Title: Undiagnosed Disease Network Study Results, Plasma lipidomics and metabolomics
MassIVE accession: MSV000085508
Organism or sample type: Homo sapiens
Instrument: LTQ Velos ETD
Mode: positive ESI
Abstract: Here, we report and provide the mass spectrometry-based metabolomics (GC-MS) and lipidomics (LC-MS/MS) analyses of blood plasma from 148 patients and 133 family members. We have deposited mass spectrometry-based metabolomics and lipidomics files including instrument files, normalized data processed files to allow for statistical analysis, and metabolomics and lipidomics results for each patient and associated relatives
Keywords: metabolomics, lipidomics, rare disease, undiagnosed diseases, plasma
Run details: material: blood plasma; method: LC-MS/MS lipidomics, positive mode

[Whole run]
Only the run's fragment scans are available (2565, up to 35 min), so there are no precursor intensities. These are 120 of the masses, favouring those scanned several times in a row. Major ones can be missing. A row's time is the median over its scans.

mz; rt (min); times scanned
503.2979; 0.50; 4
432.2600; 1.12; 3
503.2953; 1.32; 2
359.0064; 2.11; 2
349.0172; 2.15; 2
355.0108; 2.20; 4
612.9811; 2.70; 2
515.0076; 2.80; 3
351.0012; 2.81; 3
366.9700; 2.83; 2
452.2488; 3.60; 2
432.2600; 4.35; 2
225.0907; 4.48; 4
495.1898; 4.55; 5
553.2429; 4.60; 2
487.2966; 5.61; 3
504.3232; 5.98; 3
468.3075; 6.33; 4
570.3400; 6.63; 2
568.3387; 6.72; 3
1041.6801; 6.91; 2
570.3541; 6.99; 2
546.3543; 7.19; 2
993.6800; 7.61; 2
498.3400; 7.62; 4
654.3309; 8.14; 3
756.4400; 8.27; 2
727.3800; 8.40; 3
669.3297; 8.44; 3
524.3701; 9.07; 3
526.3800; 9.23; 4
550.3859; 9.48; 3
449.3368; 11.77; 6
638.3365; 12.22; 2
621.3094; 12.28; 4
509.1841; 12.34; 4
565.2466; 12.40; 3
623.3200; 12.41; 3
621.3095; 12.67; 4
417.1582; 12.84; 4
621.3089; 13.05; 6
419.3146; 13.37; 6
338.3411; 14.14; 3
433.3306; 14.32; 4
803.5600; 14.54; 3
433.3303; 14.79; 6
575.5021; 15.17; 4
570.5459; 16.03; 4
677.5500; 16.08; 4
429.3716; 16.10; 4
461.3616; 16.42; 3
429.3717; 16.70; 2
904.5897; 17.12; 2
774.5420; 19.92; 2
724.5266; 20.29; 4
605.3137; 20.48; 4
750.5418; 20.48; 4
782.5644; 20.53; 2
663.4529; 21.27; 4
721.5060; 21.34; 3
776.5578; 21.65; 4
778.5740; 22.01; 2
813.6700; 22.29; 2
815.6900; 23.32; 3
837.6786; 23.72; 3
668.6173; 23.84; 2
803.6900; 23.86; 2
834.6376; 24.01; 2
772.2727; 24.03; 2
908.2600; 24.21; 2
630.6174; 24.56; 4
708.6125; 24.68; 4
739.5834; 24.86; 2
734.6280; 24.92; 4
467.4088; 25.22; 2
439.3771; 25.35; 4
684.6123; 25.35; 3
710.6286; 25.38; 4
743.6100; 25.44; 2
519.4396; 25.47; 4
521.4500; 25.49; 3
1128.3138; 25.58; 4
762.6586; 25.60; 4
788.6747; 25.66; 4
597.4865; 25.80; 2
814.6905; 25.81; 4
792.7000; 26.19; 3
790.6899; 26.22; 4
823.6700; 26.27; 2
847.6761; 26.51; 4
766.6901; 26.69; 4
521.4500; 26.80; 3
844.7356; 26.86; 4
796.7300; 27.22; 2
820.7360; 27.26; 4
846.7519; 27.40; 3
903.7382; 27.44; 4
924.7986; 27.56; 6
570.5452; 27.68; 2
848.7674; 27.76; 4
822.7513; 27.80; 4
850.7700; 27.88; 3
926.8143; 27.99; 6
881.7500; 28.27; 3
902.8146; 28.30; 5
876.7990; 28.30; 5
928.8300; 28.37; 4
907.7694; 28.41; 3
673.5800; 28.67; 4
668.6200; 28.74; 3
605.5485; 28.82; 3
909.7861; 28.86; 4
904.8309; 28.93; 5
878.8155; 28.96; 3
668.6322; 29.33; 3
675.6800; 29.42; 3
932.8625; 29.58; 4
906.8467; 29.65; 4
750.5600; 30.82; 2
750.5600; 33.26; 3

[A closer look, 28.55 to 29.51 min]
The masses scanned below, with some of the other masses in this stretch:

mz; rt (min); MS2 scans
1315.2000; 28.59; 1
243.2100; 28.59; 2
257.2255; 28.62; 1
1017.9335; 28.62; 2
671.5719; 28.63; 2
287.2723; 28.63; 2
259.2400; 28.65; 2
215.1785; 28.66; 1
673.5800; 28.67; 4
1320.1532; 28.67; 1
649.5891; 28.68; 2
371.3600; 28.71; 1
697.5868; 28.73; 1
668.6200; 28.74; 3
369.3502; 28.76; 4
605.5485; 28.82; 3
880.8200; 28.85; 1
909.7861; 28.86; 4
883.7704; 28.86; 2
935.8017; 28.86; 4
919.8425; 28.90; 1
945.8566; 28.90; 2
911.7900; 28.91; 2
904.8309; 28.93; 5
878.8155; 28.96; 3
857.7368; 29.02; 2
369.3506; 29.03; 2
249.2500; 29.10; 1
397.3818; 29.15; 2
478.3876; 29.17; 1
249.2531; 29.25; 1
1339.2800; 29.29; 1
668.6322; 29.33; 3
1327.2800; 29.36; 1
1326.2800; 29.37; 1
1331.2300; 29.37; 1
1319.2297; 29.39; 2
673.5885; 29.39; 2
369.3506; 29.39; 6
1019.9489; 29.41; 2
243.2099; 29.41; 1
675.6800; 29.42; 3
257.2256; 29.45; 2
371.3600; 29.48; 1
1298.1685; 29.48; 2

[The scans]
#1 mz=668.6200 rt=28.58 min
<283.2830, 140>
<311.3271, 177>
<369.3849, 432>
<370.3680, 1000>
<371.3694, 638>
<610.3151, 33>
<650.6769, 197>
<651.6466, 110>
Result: Ion formula probably C41H82NO5+. This scan alone may not settle the call.

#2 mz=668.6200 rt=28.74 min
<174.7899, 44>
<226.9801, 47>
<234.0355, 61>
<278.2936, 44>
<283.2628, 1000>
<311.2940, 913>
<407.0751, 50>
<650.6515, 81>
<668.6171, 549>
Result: Tentative formulas, best first: C41H82NO5+, score 0.09. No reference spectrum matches.

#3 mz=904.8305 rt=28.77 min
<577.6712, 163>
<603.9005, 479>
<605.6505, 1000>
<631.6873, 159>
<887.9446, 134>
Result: Ion formula probably C57H110NO6+. This scan alone may not settle the call.

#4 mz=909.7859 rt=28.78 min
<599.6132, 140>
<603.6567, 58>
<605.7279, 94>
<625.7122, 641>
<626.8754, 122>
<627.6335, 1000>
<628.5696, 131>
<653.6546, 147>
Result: Ion formula C57H106NaO6+; adduct and structure open. This scan alone may not settle the call.

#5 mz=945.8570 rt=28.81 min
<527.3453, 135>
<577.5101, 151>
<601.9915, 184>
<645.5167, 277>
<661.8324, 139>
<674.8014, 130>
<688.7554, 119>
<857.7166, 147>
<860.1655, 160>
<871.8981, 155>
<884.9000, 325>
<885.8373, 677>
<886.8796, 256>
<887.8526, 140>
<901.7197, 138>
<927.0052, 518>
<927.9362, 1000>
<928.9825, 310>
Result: Ion formula probably C59H113N2O6+. This ion alone may not settle the call.

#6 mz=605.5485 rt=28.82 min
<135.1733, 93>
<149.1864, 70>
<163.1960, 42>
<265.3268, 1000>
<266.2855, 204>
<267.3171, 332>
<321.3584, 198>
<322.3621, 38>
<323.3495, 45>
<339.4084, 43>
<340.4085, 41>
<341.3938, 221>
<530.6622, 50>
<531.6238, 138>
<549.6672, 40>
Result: Ion formula C39H73O4+; adduct and structure open. This scan alone may not settle the call.

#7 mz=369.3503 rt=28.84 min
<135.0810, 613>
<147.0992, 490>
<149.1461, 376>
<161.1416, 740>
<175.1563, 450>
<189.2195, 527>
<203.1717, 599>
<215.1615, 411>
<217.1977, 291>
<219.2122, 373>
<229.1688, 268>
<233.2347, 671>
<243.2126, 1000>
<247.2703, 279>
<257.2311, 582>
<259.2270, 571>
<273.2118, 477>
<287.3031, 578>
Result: Ion formula probably C27H45+. This scan alone may not settle the call. Much of the strong signal is not assigned to this ion.

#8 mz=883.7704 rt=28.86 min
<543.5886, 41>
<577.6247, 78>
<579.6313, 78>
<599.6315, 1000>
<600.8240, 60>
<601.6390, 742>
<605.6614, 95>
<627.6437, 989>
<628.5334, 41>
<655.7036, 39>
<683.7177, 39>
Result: Ion formula C55H104NaO6+; adduct and structure open. This scan alone may not settle the call.

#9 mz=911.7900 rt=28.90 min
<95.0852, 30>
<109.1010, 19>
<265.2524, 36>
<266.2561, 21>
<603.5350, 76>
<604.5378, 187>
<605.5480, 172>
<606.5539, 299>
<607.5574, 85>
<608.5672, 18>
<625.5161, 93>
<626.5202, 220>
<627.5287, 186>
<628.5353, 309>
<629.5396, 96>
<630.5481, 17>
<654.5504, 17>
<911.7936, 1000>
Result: Ion formula probably C57H106NaO6+. The selected precursor is its M+2 isotope peak. (p = 0.83)

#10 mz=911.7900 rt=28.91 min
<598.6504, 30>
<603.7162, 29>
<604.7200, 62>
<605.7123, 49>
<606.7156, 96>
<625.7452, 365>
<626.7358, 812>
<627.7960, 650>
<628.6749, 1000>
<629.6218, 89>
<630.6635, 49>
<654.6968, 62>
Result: Ion formula probably C57H106NaO6+. The selected precursor is its M+2 isotope peak.

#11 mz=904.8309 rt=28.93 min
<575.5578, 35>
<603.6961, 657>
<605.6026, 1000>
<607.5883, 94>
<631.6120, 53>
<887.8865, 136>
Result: Ion formula probably C57H110NO6+.

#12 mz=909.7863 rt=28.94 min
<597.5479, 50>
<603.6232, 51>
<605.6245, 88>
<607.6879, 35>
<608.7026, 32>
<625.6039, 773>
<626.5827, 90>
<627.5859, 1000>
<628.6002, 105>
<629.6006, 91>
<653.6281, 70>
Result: Ion formula C57H106NaO6+; adduct and structure open. This scan alone may not settle the call.

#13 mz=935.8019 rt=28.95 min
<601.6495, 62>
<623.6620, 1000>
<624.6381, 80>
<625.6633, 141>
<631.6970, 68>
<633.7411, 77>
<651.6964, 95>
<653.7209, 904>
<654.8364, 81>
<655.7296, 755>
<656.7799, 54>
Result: Ion formula C59H108NaO6+; adduct and structure open. This scan alone may not settle the call.

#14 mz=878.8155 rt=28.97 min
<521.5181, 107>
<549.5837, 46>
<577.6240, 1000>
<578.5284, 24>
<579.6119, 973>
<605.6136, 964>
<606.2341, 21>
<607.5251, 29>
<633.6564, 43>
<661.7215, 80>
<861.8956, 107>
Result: Ion formula probably C55H108NO6+.

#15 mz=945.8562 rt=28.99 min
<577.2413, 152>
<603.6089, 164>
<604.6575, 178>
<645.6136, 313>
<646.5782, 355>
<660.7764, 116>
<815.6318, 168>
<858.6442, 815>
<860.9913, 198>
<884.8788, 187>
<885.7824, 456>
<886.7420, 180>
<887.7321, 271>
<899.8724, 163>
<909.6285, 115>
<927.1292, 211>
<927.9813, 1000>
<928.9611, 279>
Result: Ion formula probably C59H113N2O6+. This ion alone may not settle the call.

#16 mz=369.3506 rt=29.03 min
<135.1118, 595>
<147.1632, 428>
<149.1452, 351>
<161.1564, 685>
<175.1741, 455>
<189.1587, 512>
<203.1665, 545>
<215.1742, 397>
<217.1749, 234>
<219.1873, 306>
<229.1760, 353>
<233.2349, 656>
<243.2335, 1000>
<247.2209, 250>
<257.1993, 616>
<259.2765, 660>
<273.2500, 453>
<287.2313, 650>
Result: Ion formula probably C27H45+. This scan alone may not settle the call. Much of the strong signal is not assigned to this ion.

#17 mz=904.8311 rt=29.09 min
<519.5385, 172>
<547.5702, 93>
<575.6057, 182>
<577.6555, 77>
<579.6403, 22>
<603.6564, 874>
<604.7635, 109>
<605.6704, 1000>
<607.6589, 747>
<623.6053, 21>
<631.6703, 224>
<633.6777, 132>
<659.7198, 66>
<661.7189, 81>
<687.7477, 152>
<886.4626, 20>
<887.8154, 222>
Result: Ion formula probably C57H110NO6+.

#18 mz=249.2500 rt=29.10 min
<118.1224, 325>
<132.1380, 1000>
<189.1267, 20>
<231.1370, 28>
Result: No formula scored well. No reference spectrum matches.

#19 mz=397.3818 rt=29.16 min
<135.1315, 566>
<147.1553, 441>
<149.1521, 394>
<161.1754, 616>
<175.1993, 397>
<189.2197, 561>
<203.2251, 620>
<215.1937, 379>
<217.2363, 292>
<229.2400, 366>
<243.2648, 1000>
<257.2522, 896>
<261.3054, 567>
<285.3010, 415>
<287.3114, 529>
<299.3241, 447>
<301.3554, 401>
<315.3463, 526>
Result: Ion formula probably C29H49+. This scan alone may not settle the call. Much of the strong signal is not assigned to this ion.

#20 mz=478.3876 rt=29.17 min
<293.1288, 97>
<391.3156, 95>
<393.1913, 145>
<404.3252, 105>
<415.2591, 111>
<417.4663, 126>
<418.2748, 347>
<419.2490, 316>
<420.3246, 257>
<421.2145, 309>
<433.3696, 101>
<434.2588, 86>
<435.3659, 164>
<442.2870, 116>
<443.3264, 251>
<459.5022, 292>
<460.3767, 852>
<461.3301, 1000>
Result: Ion formula probably C29H52NO4+.

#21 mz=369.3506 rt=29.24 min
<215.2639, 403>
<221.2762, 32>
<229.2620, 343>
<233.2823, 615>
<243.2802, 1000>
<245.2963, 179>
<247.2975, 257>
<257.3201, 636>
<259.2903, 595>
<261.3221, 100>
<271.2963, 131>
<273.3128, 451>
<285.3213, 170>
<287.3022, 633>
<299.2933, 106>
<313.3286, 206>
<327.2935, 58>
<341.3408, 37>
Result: Ion formula C27H45+; adduct and structure open. This scan alone may not settle the call. Much of the strong signal is not assigned to this ion.

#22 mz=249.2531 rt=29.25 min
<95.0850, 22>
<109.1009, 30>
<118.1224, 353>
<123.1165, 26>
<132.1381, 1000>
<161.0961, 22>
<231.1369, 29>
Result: Fragments with one fitting formula: 132.1381 C7H18NO+, 118.1224 C6H16NO+. No formula scored well. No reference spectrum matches.

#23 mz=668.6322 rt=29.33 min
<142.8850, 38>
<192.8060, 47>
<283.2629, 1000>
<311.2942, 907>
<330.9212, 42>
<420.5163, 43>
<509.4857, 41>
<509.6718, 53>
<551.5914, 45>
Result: A weak lead: CE 18:1, C45H78O2, [M+NH4]+. (p = 0.53).
Fragment ions: 283.2629 = C18H35O2+ | 311.2942 = C20H39O2+

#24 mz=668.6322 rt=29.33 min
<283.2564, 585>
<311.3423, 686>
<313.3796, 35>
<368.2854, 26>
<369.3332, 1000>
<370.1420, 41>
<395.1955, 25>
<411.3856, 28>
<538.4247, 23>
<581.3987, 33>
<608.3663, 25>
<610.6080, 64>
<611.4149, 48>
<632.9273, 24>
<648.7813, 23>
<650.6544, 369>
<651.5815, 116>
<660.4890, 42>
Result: Ion formula probably C45H82NO2+. This scan alone may not settle the call. Much of the strong signal is not assigned to this ion.

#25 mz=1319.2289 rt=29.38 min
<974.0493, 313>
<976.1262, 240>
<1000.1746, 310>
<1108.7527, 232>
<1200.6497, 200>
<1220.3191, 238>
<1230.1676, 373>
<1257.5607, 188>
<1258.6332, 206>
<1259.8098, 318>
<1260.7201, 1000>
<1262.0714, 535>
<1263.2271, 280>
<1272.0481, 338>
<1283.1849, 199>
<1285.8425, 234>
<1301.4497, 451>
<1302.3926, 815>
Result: Ion formula probably C90H160NO4+. This ion alone may not settle the call.

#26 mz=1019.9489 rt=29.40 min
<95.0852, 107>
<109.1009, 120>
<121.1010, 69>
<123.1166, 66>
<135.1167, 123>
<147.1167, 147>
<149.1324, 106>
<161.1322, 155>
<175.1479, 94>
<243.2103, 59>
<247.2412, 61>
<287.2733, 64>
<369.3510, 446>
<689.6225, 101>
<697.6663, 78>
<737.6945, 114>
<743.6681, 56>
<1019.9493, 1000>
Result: C72H123O2+; most likely C72H122O2 as [M+H]+. No structure assigned. This scan alone may not settle the call. (p = 0.71).
Structure candidates for C72H122O2 [M+H]+, most likely first: CC(C)CCCC(C)C1CCC2C3CC=C4CC(CCCCCCCCC=CCCCCCCCC(=O)OC5CCC6(C)C(=CCC7C6CCC6(C)C(C(C)CCCC(C)C)CCC76)C5)CCC4(C)C3CCC12C: 0.25 | something else: 0.75
Fragment ions: 95.0852 = C7H11+ | 109.1009 = C8H13+ | 121.1010 = C9H13+ | 123.1166 = C9H15+ | 135.1167 = C10H15+ | 147.1167 = C11H15+ | 149.1324 = C11H17+ | 161.1322 = C12H17+ | 175.1479 = C13H19+ | 243.2103 = C18H27+ | 247.2412 = C18H31+ | 287.2733 = C21H35+ | 369.3510 = C27H45+ | 689.6225 = C48H81O2+ | 697.6663 = C51H85+ | 737.6945 = C54H89+ | 743.6681 = C52H87O2+ | 1019.9493 = C72H123O2+ (precursor)

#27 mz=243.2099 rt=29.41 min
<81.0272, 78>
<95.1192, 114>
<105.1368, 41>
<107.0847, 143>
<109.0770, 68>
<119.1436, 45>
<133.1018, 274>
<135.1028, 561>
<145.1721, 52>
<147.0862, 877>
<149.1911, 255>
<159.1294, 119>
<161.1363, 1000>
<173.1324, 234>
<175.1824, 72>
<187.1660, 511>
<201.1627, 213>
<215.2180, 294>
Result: Ion formula C18H27+; adduct and structure open. This scan alone may not settle the call. Much of the strong signal is not assigned to this ion.

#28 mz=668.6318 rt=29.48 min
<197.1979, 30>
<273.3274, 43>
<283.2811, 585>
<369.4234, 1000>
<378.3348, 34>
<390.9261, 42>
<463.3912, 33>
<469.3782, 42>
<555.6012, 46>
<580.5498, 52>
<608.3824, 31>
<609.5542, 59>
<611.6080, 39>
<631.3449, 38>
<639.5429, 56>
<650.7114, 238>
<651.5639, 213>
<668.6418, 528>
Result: Ion formula probably C45H82NO2+. This scan alone may not settle the call. Much of the strong signal is not assigned to this ion.

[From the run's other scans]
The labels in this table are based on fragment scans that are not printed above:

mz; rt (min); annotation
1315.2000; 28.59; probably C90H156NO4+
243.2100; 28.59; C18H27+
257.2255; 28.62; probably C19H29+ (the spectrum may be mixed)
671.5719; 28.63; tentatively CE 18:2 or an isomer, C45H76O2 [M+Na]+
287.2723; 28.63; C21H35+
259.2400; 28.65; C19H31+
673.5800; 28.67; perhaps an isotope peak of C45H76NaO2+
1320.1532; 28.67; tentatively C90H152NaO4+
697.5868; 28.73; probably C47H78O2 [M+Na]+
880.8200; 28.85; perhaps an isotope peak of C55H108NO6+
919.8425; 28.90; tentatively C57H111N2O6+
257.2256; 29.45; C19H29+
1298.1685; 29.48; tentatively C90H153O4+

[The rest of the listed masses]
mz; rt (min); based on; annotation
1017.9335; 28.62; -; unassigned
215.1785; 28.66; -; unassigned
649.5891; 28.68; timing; probably [M+H]+ of the molecule that gives 671.5719 (tentatively CE 18:2 or an isomer)
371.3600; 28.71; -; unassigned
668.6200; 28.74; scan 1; tentatively C41H82NO5+
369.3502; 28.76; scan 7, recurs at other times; tentatively C27H45+ (the spectrum may be mixed) (perhaps background, or a peak's tail)
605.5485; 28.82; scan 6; probably C39H73O4+
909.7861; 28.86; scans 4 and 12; probably C57H106NaO6+
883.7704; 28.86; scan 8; probably C55H104NaO6+
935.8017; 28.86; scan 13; probably C59H108NaO6+
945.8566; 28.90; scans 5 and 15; tentatively C59H113N2O6+
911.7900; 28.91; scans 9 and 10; perhaps an isotope peak of C57H106NaO6+
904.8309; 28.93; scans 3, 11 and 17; tentatively C57H110NO6+
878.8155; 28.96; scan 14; tentatively C55H108NO6+
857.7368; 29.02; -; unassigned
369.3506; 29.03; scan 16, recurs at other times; tentatively C27H45+ (the spectrum may be mixed) (perhaps background, or a peak's tail)
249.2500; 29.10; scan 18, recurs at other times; unassigned (perhaps background, or a peak's tail)
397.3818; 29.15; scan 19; tentatively C29H49+ (the spectrum may be mixed)
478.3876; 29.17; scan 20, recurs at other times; tentatively C29H52NO4+ (perhaps background, or a peak's tail)
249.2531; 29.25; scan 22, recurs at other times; unassigned (perhaps background, or a peak's tail)
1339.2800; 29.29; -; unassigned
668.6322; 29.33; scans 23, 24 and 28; tentatively CE 18:1, C45H78O2 [M+NH4]+
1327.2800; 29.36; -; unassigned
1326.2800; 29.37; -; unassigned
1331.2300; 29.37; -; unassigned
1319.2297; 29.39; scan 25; tentatively C90H160NO4+
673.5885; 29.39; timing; probably [M+Na]+ of the molecule that gives 668.6322 (tentatively CE 18:1)
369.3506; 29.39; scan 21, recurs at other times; probably C27H45+ (the spectrum may be mixed) (perhaps background, or a peak's tail)
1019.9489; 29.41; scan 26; probably C72H122O2 [M+H]+
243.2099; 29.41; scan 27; probably C18H27+ (the spectrum may be mixed)
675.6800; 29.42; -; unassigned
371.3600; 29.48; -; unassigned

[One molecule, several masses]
- At 28.63 min, 2 masses probably come from one molecule, tentatively CE 18:2 or an isomer (C45H76O2): 671.5719 [M+Na]+ and 649.5891 [M+H]+.
- At 29.33 min, 2 masses probably come from one molecule, tentatively CE 18:1 (C45H78O2): 668.6322 [M+NH4]+ and 673.5885 [M+Na]+.